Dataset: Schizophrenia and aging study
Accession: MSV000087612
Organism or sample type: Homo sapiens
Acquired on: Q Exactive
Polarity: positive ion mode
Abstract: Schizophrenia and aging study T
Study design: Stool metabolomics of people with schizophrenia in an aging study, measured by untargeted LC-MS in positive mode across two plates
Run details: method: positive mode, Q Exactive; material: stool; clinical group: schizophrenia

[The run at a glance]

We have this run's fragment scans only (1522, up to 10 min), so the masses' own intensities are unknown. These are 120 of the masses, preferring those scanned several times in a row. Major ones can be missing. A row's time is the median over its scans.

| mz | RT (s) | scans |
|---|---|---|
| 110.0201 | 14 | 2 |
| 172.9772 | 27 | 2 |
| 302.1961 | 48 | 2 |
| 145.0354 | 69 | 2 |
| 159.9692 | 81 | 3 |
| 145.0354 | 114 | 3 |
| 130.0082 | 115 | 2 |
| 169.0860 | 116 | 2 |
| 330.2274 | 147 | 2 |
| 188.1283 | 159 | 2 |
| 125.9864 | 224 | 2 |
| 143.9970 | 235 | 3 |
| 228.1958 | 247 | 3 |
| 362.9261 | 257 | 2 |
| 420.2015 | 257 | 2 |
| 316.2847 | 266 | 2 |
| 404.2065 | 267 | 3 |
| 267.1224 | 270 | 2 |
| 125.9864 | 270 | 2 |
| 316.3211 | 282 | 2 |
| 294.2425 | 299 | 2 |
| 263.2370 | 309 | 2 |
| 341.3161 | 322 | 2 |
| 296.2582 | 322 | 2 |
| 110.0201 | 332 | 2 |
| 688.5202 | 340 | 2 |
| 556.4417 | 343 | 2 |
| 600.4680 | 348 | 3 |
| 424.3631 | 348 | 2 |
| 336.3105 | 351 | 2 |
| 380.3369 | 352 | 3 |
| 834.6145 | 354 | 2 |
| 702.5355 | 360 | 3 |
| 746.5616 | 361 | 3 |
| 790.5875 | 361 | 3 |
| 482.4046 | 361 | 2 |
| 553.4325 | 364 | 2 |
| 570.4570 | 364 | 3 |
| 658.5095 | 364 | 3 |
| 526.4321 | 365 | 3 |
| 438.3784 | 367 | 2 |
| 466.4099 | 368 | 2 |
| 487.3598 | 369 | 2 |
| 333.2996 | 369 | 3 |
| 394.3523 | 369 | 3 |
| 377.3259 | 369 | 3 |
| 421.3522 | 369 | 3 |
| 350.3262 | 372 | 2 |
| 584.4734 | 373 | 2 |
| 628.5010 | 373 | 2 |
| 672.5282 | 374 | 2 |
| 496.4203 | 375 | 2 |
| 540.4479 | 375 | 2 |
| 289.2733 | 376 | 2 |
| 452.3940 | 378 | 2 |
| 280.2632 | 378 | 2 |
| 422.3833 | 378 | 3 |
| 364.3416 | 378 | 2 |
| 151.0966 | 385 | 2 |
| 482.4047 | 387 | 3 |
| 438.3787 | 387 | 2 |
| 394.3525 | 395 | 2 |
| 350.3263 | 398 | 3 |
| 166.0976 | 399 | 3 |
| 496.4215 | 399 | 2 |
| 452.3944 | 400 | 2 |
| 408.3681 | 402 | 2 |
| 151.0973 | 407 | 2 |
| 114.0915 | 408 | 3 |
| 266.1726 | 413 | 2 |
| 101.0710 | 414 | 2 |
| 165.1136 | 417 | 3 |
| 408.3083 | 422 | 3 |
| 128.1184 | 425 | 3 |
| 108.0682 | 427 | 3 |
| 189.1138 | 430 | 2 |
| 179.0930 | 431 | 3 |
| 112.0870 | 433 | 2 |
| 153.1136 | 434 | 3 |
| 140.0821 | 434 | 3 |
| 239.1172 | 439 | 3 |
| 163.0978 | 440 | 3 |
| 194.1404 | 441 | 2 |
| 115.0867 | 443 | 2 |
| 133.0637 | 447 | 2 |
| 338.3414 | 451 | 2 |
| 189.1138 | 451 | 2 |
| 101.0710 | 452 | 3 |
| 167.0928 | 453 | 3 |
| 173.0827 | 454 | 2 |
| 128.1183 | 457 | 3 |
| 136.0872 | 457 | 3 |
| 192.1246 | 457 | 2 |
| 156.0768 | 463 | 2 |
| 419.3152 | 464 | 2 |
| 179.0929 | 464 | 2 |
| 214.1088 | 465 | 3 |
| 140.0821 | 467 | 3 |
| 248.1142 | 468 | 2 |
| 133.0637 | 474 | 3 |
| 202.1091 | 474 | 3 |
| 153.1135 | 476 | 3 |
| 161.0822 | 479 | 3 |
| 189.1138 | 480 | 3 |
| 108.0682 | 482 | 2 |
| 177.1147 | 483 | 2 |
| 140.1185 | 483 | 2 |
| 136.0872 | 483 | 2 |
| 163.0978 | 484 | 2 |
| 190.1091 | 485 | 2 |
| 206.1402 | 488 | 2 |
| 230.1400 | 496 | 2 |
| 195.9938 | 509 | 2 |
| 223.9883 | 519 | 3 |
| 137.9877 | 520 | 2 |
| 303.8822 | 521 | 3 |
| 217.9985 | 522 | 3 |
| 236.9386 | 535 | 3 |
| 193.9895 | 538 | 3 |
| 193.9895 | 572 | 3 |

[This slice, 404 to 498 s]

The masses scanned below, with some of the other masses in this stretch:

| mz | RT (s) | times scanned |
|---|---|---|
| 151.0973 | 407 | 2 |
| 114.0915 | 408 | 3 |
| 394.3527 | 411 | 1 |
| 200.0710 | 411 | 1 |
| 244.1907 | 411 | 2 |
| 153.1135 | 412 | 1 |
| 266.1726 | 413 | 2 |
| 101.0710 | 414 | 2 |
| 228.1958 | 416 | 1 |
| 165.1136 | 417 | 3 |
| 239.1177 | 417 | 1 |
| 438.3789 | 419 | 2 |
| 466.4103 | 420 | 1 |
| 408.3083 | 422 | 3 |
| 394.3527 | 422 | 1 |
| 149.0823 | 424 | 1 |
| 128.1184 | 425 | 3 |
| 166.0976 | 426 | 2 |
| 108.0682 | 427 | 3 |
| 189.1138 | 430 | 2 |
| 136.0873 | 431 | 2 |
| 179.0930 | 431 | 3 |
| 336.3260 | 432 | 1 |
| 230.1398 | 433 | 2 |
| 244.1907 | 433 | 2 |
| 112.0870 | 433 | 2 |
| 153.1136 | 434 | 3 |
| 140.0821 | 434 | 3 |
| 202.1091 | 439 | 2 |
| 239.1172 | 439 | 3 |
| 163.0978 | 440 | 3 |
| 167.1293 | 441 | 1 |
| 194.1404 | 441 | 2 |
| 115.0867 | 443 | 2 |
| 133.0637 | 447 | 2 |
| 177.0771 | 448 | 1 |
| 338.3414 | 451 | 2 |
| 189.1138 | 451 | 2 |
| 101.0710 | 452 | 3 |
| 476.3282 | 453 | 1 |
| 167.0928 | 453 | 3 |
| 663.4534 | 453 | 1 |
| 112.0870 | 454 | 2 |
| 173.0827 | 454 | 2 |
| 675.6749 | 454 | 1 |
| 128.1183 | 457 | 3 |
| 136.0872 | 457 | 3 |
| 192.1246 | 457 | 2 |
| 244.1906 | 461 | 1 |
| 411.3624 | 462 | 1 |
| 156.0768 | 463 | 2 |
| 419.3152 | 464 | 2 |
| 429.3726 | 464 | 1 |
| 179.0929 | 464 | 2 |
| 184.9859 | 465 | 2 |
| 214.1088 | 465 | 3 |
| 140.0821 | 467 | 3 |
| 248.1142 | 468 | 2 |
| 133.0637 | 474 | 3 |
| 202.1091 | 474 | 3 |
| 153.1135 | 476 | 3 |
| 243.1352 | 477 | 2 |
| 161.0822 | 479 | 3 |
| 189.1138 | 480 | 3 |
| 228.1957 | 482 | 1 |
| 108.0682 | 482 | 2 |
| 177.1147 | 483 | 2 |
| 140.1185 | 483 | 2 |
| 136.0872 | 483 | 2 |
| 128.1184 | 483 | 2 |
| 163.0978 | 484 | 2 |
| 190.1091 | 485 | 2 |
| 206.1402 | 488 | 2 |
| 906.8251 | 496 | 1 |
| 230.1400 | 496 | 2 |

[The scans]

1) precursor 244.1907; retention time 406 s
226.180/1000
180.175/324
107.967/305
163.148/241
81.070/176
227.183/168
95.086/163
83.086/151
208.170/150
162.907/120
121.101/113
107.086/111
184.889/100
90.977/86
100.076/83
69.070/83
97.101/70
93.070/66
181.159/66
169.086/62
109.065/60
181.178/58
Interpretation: Likely formula C13H25NO3 ([M+H]+, ion C13H26NO3+). Class: Fatty Acyls.
Chance of each structure for C13H25NO3 [M+H]+: 13-amino-13-oxotridecanoic acid, NC(=O)CCCCCCCCCCCC(=O)O (in silico) (21%) | not listed (79%)
Fragment ions: 69.070 C5H9+ | 81.070 C6H9+ | 83.086 C6H11+ | 93.070 C7H9+ | 95.086 C7H11+ | 97.101 C7H13+ | 100.076 C5H10NO+ | 107.086 C8H11+ | 109.065 C7H9O+ | 121.101 C9H13+ | 163.148 C12H19+ | 180.175 C12H22N+ (loss of CH2O2 + H2O) | 181.159 C12H21O+ (loss of CH5NO2) | 208.170 C13H22NO+ (loss of 2 H2O) | 226.180 C13H24NO2+ (loss of H2O)

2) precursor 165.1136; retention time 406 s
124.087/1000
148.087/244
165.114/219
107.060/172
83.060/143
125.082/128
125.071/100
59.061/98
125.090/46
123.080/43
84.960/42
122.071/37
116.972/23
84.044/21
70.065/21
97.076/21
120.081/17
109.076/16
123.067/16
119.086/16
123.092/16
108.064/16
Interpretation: The ion is C8H13N4+.
Fragment ions: 59.061 C2H7N2+ | 83.060 C4H7N2+ (loss of C4H6N2) | 107.060 C6H7N2+ (loss of C2H6N2) | 124.087 C6H10N3+ (loss of C2H3N) | 125.082 C5H9N4+ (loss of C3H4) | 148.087 C8H10N3+ (loss of NH3) | 165.114 C8H13N4+ precursor

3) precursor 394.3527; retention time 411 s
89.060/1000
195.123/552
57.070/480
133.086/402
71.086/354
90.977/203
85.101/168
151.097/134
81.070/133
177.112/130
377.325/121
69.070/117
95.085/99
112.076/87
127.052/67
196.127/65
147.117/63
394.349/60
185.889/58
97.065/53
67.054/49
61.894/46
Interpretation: Likely formula C21H44O5 ([M+NH4]+, ion C21H48NO5+).
Fragment ions: 57.070 C4H9+ | 67.054 C5H7+ | 69.070 C5H9+ | 71.086 C5H11+ | 81.070 C6H9+ | 85.101 C6H13+ | 95.085 C7H11+ | 97.065 C6H9O+ | 147.117 C11H15+ | 151.097 C6H15O4+ | 195.123 C8H19O5+ | 394.349 C21H48NO5+ precursor

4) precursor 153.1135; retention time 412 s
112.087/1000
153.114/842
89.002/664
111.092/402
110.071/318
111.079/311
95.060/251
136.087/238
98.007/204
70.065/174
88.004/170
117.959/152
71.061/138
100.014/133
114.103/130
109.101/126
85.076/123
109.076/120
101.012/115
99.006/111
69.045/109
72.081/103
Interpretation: The ion is C7H13N4+.
Fragment ions: 69.045 C3H5N2+ (loss of C4H8N2) | 70.065 C4H8N+ (loss of C3H5N3) | 71.061 C3H7N2+ (loss of C4H6N2) | 72.081 C4H10N+ (loss of C3H3N3) | 85.076 C4H9N2+ (loss of C3H4N2) | 95.060 C5H7N2+ (loss of C2H6N2) | 109.076 C6H9N2+ (loss of CH4N2) | 110.071 C5H8N3+ (loss of C2H5N) | 111.092 C6H11N2+ (loss of CH2N2) | 112.087 C5H10N3+ (loss of C2H3N) | 114.103 C5H12N3+ (loss of C2HN) | 136.087 C7H10N3+ (loss of NH3) | 153.114 C7H13N4+ precursor

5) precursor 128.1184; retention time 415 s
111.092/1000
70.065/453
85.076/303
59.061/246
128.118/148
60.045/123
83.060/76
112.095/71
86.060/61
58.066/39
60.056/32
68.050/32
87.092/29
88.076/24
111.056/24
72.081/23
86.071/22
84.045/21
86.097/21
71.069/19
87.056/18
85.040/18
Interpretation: The ion is C6H14N3+.
Chance of each structure for C6H13N3 [M+H]+: 2-(2-methyl-4,5-dihydroimidazol-1-yl)ethanamine, CC1=NCCN1CCN (10%) | not listed (90%)
Fragment ions: 59.061 C2H7N2+ (loss of C4H7N) | 70.065 C4H8N+ (loss of C2H6N2) | 83.060 C4H7N2+ (loss of C2H7N) | 85.076 C4H9N2+ (loss of C2H5N) | 111.092 C6H11N2+ (loss of NH3) | 128.118 C6H14N3+ precursor

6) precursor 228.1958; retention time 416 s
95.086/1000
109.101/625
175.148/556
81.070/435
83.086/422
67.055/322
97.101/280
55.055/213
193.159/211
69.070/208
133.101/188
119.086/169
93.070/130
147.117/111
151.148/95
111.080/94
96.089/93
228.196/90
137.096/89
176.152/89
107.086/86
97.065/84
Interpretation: The ion is C13H26NO2+. Class: Fatty Acyls.
Fragment ions: 55.055 C4H7+ | 67.055 C5H7+ | 69.070 C5H9+ | 81.070 C6H9+ | 83.086 C6H11+ | 93.070 C7H9+ | 95.086 C7H11+ | 97.065 C6H9O+ | 97.101 C7H13+ | 107.086 C8H11+ | 109.101 C8H13+ | 111.080 C7H11O+ | 119.086 C9H11+ | 133.101 C10H13+ | 147.117 C11H15+ | 151.148 C11H19+ (loss of C2H7NO2) | 175.148 C13H19+ (loss of 2 H2O + NH3) | 193.159 C13H21O+ (loss of H2O + NH3) | 228.196 C13H26NO2+ precursor

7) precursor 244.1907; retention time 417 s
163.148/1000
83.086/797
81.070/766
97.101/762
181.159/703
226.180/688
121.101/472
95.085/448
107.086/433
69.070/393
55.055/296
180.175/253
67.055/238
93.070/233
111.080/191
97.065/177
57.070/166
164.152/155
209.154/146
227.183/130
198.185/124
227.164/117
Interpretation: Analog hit: Brassylic acid | O=C(O)CCCCCCCCCCCC(=O)O | [M+H]+ | delta -0.9840 | +HN -O. So [M+H]+ of C13H25NO3. Suggests O replaced by NH (such as acid to amide). The scaffold is a hypothesis.
Fragment ions: 55.055 C4H7+ | 57.070 C4H9+ | 67.055 C5H7+ | 69.070 C5H9+ | 81.070 C6H9+ | 83.086 C6H11+ | 93.070 C7H9+ | 95.085 C7H11+ | 97.065 C6H9O+ | 97.101 C7H13+ | 107.086 C8H11+ | 111.080 C7H11O+ | 121.101 C9H13+ | 163.148 C12H19+ | 180.175 C12H22N+ (loss of CH2O2 + H2O) | 181.159 C12H21O+ (loss of CH5NO2) | 198.185 C12H24NO+ (loss of CH2O2) | 209.154 C13H21O2+ (loss of H2O + NH3) | 226.180 C13H24NO2+ (loss of H2O) | 227.164 C13H23O3+ (loss of NH3)

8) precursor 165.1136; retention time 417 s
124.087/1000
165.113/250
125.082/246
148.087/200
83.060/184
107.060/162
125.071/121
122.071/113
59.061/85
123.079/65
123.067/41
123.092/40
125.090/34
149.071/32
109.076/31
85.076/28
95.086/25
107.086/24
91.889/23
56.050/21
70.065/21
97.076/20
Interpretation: The ion is C8H13N4+.
Fragment ions: 59.061 C2H7N2+ | 83.060 C4H7N2+ (loss of C4H6N2) | 107.060 C6H7N2+ (loss of C2H6N2) | 122.071 C6H8N3+ (loss of C2H5N) | 123.067 C5H7N4+ (loss of C3H6) | 124.087 C6H10N3+ (loss of C2H3N) | 125.082 C5H9N4+ (loss of C3H4) | 148.087 C8H10N3+ (loss of NH3) | 165.113 C8H13N4+ precursor

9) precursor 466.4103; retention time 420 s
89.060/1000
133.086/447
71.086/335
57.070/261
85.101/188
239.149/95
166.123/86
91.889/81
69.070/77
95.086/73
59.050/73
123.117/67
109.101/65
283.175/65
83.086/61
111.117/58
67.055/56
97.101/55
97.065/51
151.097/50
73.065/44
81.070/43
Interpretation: [M+NH4]+ of C25H52O6; a weak lead is CCCCCCCCCCCCCCCOCCOCCOCCOCCOCCO or something close to it. Class: Organooxygen compounds.
Fragment ions: 57.070 C4H9+ | 59.050 C3H7O+ | 67.055 C5H7+ | 69.070 C5H9+ | 71.086 C5H11+ | 73.065 C4H9O+ | 81.070 C6H9+ | 83.086 C6H11+ | 85.101 C6H13+ | 95.086 C7H11+ | 97.065 C6H9O+ | 97.101 C7H13+ | 109.101 C8H13+ | 111.117 C8H15+ | 123.117 C9H15+ | 151.097 C6H15O4+ | 166.123 C10H16NO+ | 239.149 C10H23O6+

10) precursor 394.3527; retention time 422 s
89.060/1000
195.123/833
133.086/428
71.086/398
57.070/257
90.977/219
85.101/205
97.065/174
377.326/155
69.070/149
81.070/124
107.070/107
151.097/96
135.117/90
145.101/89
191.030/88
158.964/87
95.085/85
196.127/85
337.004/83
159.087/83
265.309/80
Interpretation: Likely formula C21H44O5 ([M+NH4]+, ion C21H48NO5+). Class: Organooxygen compounds.
Fragment ions: 57.070 C4H9+ | 69.070 C5H9+ | 71.086 C5H11+ | 81.070 C6H9+ | 85.101 C6H13+ | 95.085 C7H11+ | 97.065 C6H9O+ | 107.070 C4H11O3+ | 135.117 C10H15+ | 145.101 C11H13+ | 151.097 C6H15O4+ | 195.123 C8H19O5+ | 377.326 C21H45O5+ (loss of NH3)

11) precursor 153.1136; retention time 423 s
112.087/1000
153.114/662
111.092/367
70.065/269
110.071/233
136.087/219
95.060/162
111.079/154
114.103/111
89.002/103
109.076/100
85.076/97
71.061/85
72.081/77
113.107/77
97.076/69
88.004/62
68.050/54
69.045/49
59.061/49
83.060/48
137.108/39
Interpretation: The ion is C7H13N4+.
Fragment ions: 59.061 C2H7N2+ (loss of C5H6N2) | 68.050 C4H6N+ (loss of C3H7N3) | 69.045 C3H5N2+ (loss of C4H8N2) | 70.065 C4H8N+ (loss of C3H5N3) | 71.061 C3H7N2+ (loss of C4H6N2) | 72.081 C4H10N+ (loss of C3H3N3) | 83.060 C4H7N2+ (loss of C3H6N2) | 85.076 C4H9N2+ (loss of C3H4N2) | 95.060 C5H7N2+ (loss of C2H6N2) | 97.076 C5H9N2+ (loss of C2H4N2) | 109.076 C6H9N2+ (loss of CH4N2) | 110.071 C5H8N3+ (loss of C2H5N) | 111.092 C6H11N2+ (loss of CH2N2) | 112.087 C5H10N3+ (loss of C2H3N) | 113.107 C6H13N2+ (loss of CN2) | 114.103 C5H12N3+ (loss of C2HN) | 136.087 C7H10N3+ (loss of NH3) | 153.114 C7H13N4+ precursor

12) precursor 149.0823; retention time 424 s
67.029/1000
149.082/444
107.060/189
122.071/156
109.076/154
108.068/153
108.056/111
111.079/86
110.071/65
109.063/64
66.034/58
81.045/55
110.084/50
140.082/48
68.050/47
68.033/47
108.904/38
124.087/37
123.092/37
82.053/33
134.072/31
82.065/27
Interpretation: The ion is C7H9N4+.
Fragment ions: 66.034 C4H4N+ (loss of C3H5N3) | 67.029 C3H3N2+ (loss of C4H6N2) | 68.050 C4H6N+ (loss of C3H3N3) | 81.045 C4H5N2+ (loss of C3H4N2) | 107.060 C6H7N2+ (loss of CH2N2) | 108.056 C5H6N3+ (loss of C2H3N) | 108.068 C6H8N2+• | 109.076 C6H9N2+ (loss of CN2) | 110.071 C5H8N3+ (loss of C2HN) | 122.071 C6H8N3+ (loss of HCN) | 149.082 C7H9N4+ precursor

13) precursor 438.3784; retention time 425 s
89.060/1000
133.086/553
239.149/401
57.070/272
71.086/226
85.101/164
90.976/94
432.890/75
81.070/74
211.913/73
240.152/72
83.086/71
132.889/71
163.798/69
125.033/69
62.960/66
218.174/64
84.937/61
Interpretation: Likely formula C23H48O6 ([M+NH4]+, ion C23H52NO6+). Class: Organooxygen compounds.
Fragment ions: 57.070 C4H9+ | 71.086 C5H11+ | 81.070 C6H9+ | 83.086 C6H11+ | 85.101 C6H13+ | 239.149 C10H23O6+

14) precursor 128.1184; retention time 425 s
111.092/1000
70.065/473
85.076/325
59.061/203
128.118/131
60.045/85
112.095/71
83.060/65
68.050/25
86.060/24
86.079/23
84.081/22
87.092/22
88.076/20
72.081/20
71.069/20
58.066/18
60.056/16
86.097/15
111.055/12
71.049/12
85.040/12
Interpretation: The ion is C6H14N3+.
Chance of each structure for C6H13N3 [M+H]+: 2-(2-methyl-4,5-dihydroimidazol-1-yl)ethanamine, CC1=NCCN1CCN (10%) | not listed (90%)
Fragment ions: 59.061 C2H7N2+ (loss of C4H7N) | 70.065 C4H8N+ (loss of C2H6N2) | 83.060 C4H7N2+ (loss of C2H7N) | 85.076 C4H9N2+ (loss of C2H5N) | 111.092 C6H11N2+ (loss of NH3) | 128.118 C6H14N3+ precursor

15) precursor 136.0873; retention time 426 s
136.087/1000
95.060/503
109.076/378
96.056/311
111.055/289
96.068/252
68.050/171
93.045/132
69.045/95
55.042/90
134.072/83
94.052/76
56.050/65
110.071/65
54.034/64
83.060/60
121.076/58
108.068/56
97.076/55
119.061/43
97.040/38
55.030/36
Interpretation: The ion is C7H10N3+.
Fragment ions: 54.034 C3H4N+ (loss of C4H6N2) | 55.030 C2H3N2+ (loss of C5H7N) | 56.050 C3H6N+ (loss of C4H4N2) | 68.050 C4H6N+ (loss of C3H4N2) | 69.045 C3H5N2+ (loss of C4H5N) | 83.060 C4H7N2+ (loss of C3H3N) | 93.045 C5H5N2+ (loss of C2H5N) | 94.052 C5H6N2+• | 95.060 C5H7N2+ (loss of C2H3N) | 96.056 C4H6N3+ (loss of C3H4) | 97.076 C5H9N2+ (loss of C2HN) | 108.068 C6H8N2+• | 109.076 C6H9N2+ (loss of HCN) | 110.071 C5H8N3+ (loss of C2H2) | 119.061 C7H7N2+ (loss of NH3) | 136.087 C7H10N3+ precursor

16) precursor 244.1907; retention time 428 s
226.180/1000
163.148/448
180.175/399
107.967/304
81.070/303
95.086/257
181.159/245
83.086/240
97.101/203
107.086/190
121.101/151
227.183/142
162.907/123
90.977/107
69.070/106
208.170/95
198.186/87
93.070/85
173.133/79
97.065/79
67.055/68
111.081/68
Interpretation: Likely formula C13H25NO3 ([M+H]+, ion C13H26NO3+). Class: Fatty Acyls.
Chance of each structure for C13H25NO3 [M+H]+: 13-amino-13-oxotridecanoic acid, NC(=O)CCCCCCCCCCCC(=O)O (in silico) (21%) | not listed (79%)
Fragment ions: 67.055 C5H7+ | 69.070 C5H9+ | 81.070 C6H9+ | 83.086 C6H11+ | 93.070 C7H9+ | 95.086 C7H11+ | 97.065 C6H9O+ | 97.101 C7H13+ | 107.086 C8H11+ | 111.081 C7H11O+ | 121.101 C9H13+ | 163.148 C12H19+ | 173.133 C13H17+ | 180.175 C12H22N+ (loss of CH2O2 + H2O) | 181.159 C12H21O+ (loss of CH5NO2) | 198.186 C12H24NO+ (loss of CH2O2) | 208.170 C13H22NO+ (loss of 2 H2O) | 226.180 C13H24NO2+ (loss of H2O)

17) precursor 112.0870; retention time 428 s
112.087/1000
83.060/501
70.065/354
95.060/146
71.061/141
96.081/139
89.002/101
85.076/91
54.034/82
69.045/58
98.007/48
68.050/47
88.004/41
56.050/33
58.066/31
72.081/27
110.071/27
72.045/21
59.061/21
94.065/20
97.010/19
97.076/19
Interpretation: The ion is C5H10N3+.
Fragment ions: 54.034 C3H4N+ (loss of C2H6N2) | 56.050 C3H6N+ (loss of C2H4N2) | 58.066 C3H8N+ (loss of C2H2N2) | 59.061 C2H7N2+ (loss of C3H3N) | 68.050 C4H6N+ (loss of CH4N2) | 69.045 C3H5N2+ (loss of C2H5N) | 70.065 C4H8N+ (loss of CH2N2) | 71.061 C3H7N2+ (loss of C2H3N) | 72.081 C4H10N+ (loss of CN2) | 83.060 C4H7N2+ (loss of CH3N) | 85.076 C4H9N2+ (loss of HCN) | 95.060 C5H7N2+ (loss of NH3) | 112.087 C5H10N3+ precursor

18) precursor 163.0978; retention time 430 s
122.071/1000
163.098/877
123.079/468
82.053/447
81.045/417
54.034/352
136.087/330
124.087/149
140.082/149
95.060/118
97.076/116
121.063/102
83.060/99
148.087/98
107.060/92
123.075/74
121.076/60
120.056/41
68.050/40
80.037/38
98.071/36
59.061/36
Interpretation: The ion is C8H11N4+.
Fragment ions: 54.034 C3H4N+ | 81.045 C4H5N2+ (loss of C4H6N2) | 83.060 C4H7N2+ (loss of C4H4N2) | 95.060 C5H7N2+ (loss of C3H4N2) | 97.076 C5H9N2+ (loss of C3H2N2) | 107.060 C6H7N2+ (loss of C2H4N2) | 120.056 C6H6N3+ (loss of C2H5N) | 121.063 C6H7N3+• | 121.076 C7H9N2+ (loss of CH2N2) | 122.071 C6H8N3+ (loss of C2H3N) | 123.079 C6H9N3+• | 124.087 C6H10N3+ (loss of C2HN) | 136.087 C7H10N3+ (loss of HCN) | 163.098 C8H11N4+ precursor

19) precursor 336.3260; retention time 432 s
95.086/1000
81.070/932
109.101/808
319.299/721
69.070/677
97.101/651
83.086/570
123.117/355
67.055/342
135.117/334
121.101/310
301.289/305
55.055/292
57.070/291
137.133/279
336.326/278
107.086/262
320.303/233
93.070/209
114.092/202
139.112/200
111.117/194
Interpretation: Likely formula C22H41NO ([M+H]+, ion C22H42NO+).
Fragment ions: 55.055 C4H7+ | 57.070 C4H9+ | 67.055 C5H7+ | 69.070 C5H9+ | 81.070 C6H9+ | 83.086 C6H11+ | 93.070 C7H9+ | 95.086 C7H11+ | 97.101 C7H13+ | 107.086 C8H11+ | 109.101 C8H13+ | 111.117 C8H15+ | 114.092 C6H12NO+ | 121.101 C9H13+ | 123.117 C9H15+ | 135.117 C10H15+ | 137.133 C10H17+ | 139.112 C9H15O+ | 301.289 C22H37+ (loss of H2O + NH3) | 319.299 C22H39O+ (loss of NH3) | 336.326 C22H42NO+ precursor

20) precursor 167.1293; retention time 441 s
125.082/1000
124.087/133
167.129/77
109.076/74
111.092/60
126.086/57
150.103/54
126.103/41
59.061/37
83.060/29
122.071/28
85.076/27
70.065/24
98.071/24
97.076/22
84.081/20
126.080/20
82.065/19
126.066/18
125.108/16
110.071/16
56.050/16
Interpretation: The ion is C8H15N4+.
Fragment ions: 109.076 C6H9N2+ (loss of C2H6N2) | 111.092 C6H11N2+ (loss of C2H4N2) | 124.087 C6H10N3+ (loss of C2H5N) | 125.082 C5H9N4+ (loss of C3H6) | 126.103 C6H12N3+ (loss of C2H3N) | 150.103 C8H12N3+ (loss of NH3) | 167.129 C8H15N4+ precursor

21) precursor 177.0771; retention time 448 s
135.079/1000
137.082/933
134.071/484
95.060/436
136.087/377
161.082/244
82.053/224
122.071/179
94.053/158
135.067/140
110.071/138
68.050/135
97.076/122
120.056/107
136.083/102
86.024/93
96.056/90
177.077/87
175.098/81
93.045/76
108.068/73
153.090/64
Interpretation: Best ion formula, uncertain: C8H9N4O+.
Fragment ions: 68.050 C4H6N+ | 93.045 C5H5N2+ (loss of C3H4N2O) | 94.053 C5H6N2+• | 95.060 C5H7N2+ (loss of C3H2N2O) | 96.056 C4H6N3+ (loss of C4H3NO) | 110.071 C5H8N3+ (loss of C3HNO) | 120.056 C6H6N3+ (loss of C2H3NO) | 122.071 C6H8N3+ (loss of C2HNO) | 134.071 C7H8N3+ (loss of HNCO) | 135.067 C6H7N4+ (loss of C2H2O) | 135.079 C7H9N3+• | 177.077 C8H9N4O+ precursor

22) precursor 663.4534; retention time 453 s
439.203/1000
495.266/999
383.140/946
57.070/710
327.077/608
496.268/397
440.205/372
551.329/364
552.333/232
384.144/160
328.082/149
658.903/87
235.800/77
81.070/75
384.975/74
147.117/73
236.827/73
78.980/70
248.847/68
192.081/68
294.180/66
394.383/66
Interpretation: Fragments with one fitting formula: 147.117 C11H15+, 81.070 C6H9+, 57.070 C4H9+. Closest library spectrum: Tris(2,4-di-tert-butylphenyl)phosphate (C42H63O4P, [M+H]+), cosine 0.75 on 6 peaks; too weak to name it.

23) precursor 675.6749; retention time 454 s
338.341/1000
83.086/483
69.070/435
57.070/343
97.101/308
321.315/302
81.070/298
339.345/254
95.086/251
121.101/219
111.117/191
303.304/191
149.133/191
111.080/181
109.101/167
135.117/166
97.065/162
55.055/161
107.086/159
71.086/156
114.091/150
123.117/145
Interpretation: The ion is C44H87N2O2+. Class: Fatty Acyls.
Fragment ions: 55.055 C4H7+ | 57.070 C4H9+ | 69.070 C5H9+ | 71.086 C5H11+ | 81.070 C6H9+ | 83.086 C6H11+ | 95.086 C7H11+ | 97.065 C6H9O+ | 97.101 C7H13+ | 107.086 C8H11+ | 109.101 C8H13+ | 111.080 C7H11O+ | 111.117 C8H15+ | 114.091 C6H12NO+ | 121.101 C9H13+ | 123.117 C9H15+ | 135.117 C10H15+ | 149.133 C11H17+ | 303.304 C22H39+ | 321.315 C22H41O+ | 338.341 C22H44NO+

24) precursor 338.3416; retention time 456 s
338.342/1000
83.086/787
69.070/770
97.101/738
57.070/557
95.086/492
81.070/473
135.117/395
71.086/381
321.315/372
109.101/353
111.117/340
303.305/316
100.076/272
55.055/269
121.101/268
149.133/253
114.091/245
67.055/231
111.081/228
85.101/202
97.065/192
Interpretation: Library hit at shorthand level: FA 22:1 amide | C22H43NO | [M+H]+. The chain is known only by its carbons and double bonds. Compound class: fatty acid amide.
Fragment ions: 55.055 C4H7+ | 57.070 C4H9+ | 67.055 C5H7+ | 69.070 C5H9+ | 71.086 C5H11+ | 81.070 C6H9+ | 83.086 C6H11+ | 85.101 C6H13+ | 95.086 C7H11+ | 97.065 C6H9O+ | 97.101 C7H13+ | 100.076 C5H10NO+ | 109.101 C8H13+ | 111.081 C7H11O+ | 111.117 C8H15+ | 114.091 C6H12NO+ | 121.101 C9H13+ | 135.117 C10H15+ | 149.133 C11H17+ | 303.305 C22H39+ (loss of H2O + NH3) | 321.315 C22H41O+ (loss of NH3) | 338.342 C22H44NO+ precursor

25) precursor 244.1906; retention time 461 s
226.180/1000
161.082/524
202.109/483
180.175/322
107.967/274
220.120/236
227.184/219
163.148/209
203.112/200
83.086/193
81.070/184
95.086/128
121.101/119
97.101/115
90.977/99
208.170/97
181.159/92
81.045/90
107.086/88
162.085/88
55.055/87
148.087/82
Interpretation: Likely formula C13H25NO3 ([M+H]+, ion C13H26NO3+).
Chance of each structure for C13H25NO3 [M+H]+: 13-amino-13-oxotridecanoic acid, NC(=O)CCCCCCCCCCCC(=O)O (in silico) (13%) | 12-formamidododecanoic acid, O=CNCCCCCCCCCCCC(=O)O (3%) | not listed (84%)
Fragment ions: 55.055 C4H7+ | 81.070 C6H9+ | 83.086 C6H11+ | 95.086 C7H11+ | 97.101 C7H13+ | 107.086 C8H11+ | 121.101 C9H13+ | 163.148 C12H19+ | 180.175 C12H22N+ (loss of CH2O2 + H2O) | 181.159 C12H21O+ (loss of CH5NO2) | 208.170 C13H22NO+ (loss of 2 H2O) | 226.180 C13H24NO2+ (loss of H2O)

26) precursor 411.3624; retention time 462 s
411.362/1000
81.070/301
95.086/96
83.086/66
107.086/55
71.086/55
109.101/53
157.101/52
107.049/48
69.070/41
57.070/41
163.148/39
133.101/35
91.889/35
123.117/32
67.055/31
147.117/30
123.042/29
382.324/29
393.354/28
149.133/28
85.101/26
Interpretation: The ion is C29H47O+. Class: Steroids and steroid derivatives.
Fragment ions: 57.070 C4H9+ | 67.055 C5H7+ | 69.070 C5H9+ | 71.086 C5H11+ | 81.070 C6H9+ | 83.086 C6H11+ | 85.101 C6H13+ | 95.086 C7H11+ | 107.049 C7H7O+ | 107.086 C8H11+ | 109.101 C8H13+ | 123.117 C9H15+ | 133.101 C10H13+ | 147.117 C11H15+ | 149.133 C11H17+ | 157.101 C12H13+ | 163.148 C12H19+ | 411.362 C29H47O+ precursor

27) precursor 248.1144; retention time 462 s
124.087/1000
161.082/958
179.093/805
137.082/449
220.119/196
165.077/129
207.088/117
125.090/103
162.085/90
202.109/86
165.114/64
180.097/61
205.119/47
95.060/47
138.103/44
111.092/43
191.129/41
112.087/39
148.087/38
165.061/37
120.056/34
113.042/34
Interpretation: Best ion formula, uncertain: C11H14N5O2+.
Fragment ions: 95.060 C5H7N2+ | 111.092 C6H11N2+ | 124.087 C6H10N3+ | 137.082 C6H9N4+ | 138.103 C7H12N3+ | 161.082 C8H9N4+ (loss of C3H5NO2) | 165.077 C7H9N4O+ (loss of C4H5NO) | 165.114 C8H13N4+ (loss of C3HNO2) | 179.093 C8H11N4O+ (loss of C3H3NO) | 202.109 C10H12N5+ (loss of CH2O2) | 207.088 C9H11N4O2+ (loss of C2H3N) | 220.119 C10H14N5O+ (loss of CO)

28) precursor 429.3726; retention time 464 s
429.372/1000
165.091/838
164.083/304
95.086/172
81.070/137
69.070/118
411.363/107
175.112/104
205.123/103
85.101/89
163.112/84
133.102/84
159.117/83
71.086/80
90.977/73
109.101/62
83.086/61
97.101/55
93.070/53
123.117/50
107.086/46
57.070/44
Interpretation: The ion is C29H49O2+.
Fragment ions: 57.070 C4H9+ | 69.070 C5H9+ | 71.086 C5H11+ | 81.070 C6H9+ | 83.086 C6H11+ | 85.101 C6H13+ | 93.070 C7H9+ | 95.086 C7H11+ | 97.101 C7H13+ | 107.086 C8H11+ | 109.101 C8H13+ | 123.117 C9H15+ | 133.102 C10H13+ | 159.117 C12H15+ | 163.112 C11H15O+ | 164.083 C10H12O2+• | 165.091 C10H13O2+ | 175.112 C12H15O+ | 205.123 C13H17O2+ | 411.363 C29H47O+ (loss of H2O) | 429.372 C29H49O2+ precursor

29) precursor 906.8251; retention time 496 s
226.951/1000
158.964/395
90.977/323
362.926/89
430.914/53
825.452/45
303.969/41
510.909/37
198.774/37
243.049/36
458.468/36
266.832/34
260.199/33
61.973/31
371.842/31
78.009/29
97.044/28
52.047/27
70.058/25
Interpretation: Reads as salt cluster ion. A better scan would help confirm this.

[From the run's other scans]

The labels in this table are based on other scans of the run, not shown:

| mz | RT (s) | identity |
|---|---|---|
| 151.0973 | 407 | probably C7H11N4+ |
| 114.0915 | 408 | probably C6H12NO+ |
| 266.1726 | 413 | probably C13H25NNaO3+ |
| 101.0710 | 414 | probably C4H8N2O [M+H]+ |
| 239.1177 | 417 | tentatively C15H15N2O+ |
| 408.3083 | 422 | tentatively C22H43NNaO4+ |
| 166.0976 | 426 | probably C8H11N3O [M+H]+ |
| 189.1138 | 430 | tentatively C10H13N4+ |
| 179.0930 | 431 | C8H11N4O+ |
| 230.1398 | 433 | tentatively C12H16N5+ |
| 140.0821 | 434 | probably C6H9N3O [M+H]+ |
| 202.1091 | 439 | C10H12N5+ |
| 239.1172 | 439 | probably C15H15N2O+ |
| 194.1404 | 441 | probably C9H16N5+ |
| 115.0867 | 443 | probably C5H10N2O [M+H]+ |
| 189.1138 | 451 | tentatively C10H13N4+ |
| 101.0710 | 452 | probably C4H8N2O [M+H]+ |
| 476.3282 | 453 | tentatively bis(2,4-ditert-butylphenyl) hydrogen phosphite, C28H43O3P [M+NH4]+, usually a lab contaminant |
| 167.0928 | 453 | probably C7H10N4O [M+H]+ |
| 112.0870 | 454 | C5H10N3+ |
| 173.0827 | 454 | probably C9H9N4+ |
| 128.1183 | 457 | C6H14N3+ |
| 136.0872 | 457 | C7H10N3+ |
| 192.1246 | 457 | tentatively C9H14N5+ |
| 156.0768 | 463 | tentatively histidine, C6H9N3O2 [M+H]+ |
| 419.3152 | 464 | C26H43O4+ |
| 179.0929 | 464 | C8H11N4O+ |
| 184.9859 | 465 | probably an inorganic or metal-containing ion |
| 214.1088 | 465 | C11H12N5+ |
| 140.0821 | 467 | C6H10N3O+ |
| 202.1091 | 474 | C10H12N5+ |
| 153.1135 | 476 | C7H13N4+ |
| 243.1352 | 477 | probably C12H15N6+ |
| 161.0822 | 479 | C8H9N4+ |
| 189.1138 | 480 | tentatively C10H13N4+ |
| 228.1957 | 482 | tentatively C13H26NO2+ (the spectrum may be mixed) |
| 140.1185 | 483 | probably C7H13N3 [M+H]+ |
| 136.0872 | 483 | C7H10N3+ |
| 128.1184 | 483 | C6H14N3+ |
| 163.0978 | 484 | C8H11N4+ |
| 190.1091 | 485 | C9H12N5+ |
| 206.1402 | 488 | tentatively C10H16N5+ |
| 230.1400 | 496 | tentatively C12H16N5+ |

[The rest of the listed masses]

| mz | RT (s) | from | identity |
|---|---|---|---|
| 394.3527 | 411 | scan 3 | probably C21H44O5 [M+NH4]+, in a PEG-type series, so probably a contaminant |
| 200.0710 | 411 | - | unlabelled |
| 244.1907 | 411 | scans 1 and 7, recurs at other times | probably C13H25NO3 [M+H]+ (perhaps background, or a peak's tail) |
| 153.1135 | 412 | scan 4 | C7H13N4+ |
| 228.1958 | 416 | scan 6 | C13H26NO2+ |
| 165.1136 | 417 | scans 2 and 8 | C8H13N4+ |
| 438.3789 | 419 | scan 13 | probably C23H48O6 [M+NH4]+, in a PEG-type series, so probably a contaminant |
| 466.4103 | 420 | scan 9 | tentatively CCCCCCCCCCCCCCCOCCOCCOCCOCCOCCO or an isomer, C25H52O6 [M+NH4]+, usually a lab contaminant |
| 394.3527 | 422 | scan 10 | probably C21H44O5 [M+NH4]+, in a PEG-type series, so probably a contaminant |
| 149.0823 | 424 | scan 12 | C7H9N4+ |
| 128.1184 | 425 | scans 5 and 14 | C6H14N3+ |
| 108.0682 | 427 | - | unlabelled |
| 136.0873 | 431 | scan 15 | C7H10N3+ |
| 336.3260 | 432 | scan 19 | probably C22H41NO [M+H]+ |
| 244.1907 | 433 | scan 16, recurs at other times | probably C13H25NO3 [M+H]+ (perhaps background, or a peak's tail) |
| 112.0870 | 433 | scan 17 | C5H10N3+ |
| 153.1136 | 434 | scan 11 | C7H13N4+ |
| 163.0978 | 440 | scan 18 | C8H11N4+ |
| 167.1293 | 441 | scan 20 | C8H15N4+ |
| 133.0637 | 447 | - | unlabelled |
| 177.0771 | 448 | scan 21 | tentatively C8H9N4O+ |
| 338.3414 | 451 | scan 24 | putatively FA 22:1 amide, C22H43NO [M+H]+, usually a lab contaminant |
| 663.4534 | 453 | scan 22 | unlabelled |
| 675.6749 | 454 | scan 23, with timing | probably [2M+H]+ of the molecule that gives 338.3414 (putatively FA 22:1 amide), usually a lab contaminant |
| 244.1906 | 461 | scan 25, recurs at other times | probably C13H25NO3 [M+H]+ (perhaps background, or a peak's tail) |
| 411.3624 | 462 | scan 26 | C29H47O+ |
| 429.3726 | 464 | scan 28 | C29H49O2+ |
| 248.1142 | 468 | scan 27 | tentatively C11H14N5O2+ |
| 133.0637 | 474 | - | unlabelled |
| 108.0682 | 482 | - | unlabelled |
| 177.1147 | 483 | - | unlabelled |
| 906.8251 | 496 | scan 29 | probably a salt cluster ion |

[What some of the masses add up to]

- At 451 s, 2 masses probably come from one molecule, putatively FA 22:1 amide (C22H43NO), usually a lab contaminant: 338.3414 [M+H]+ and 675.6749 [2M+H]+.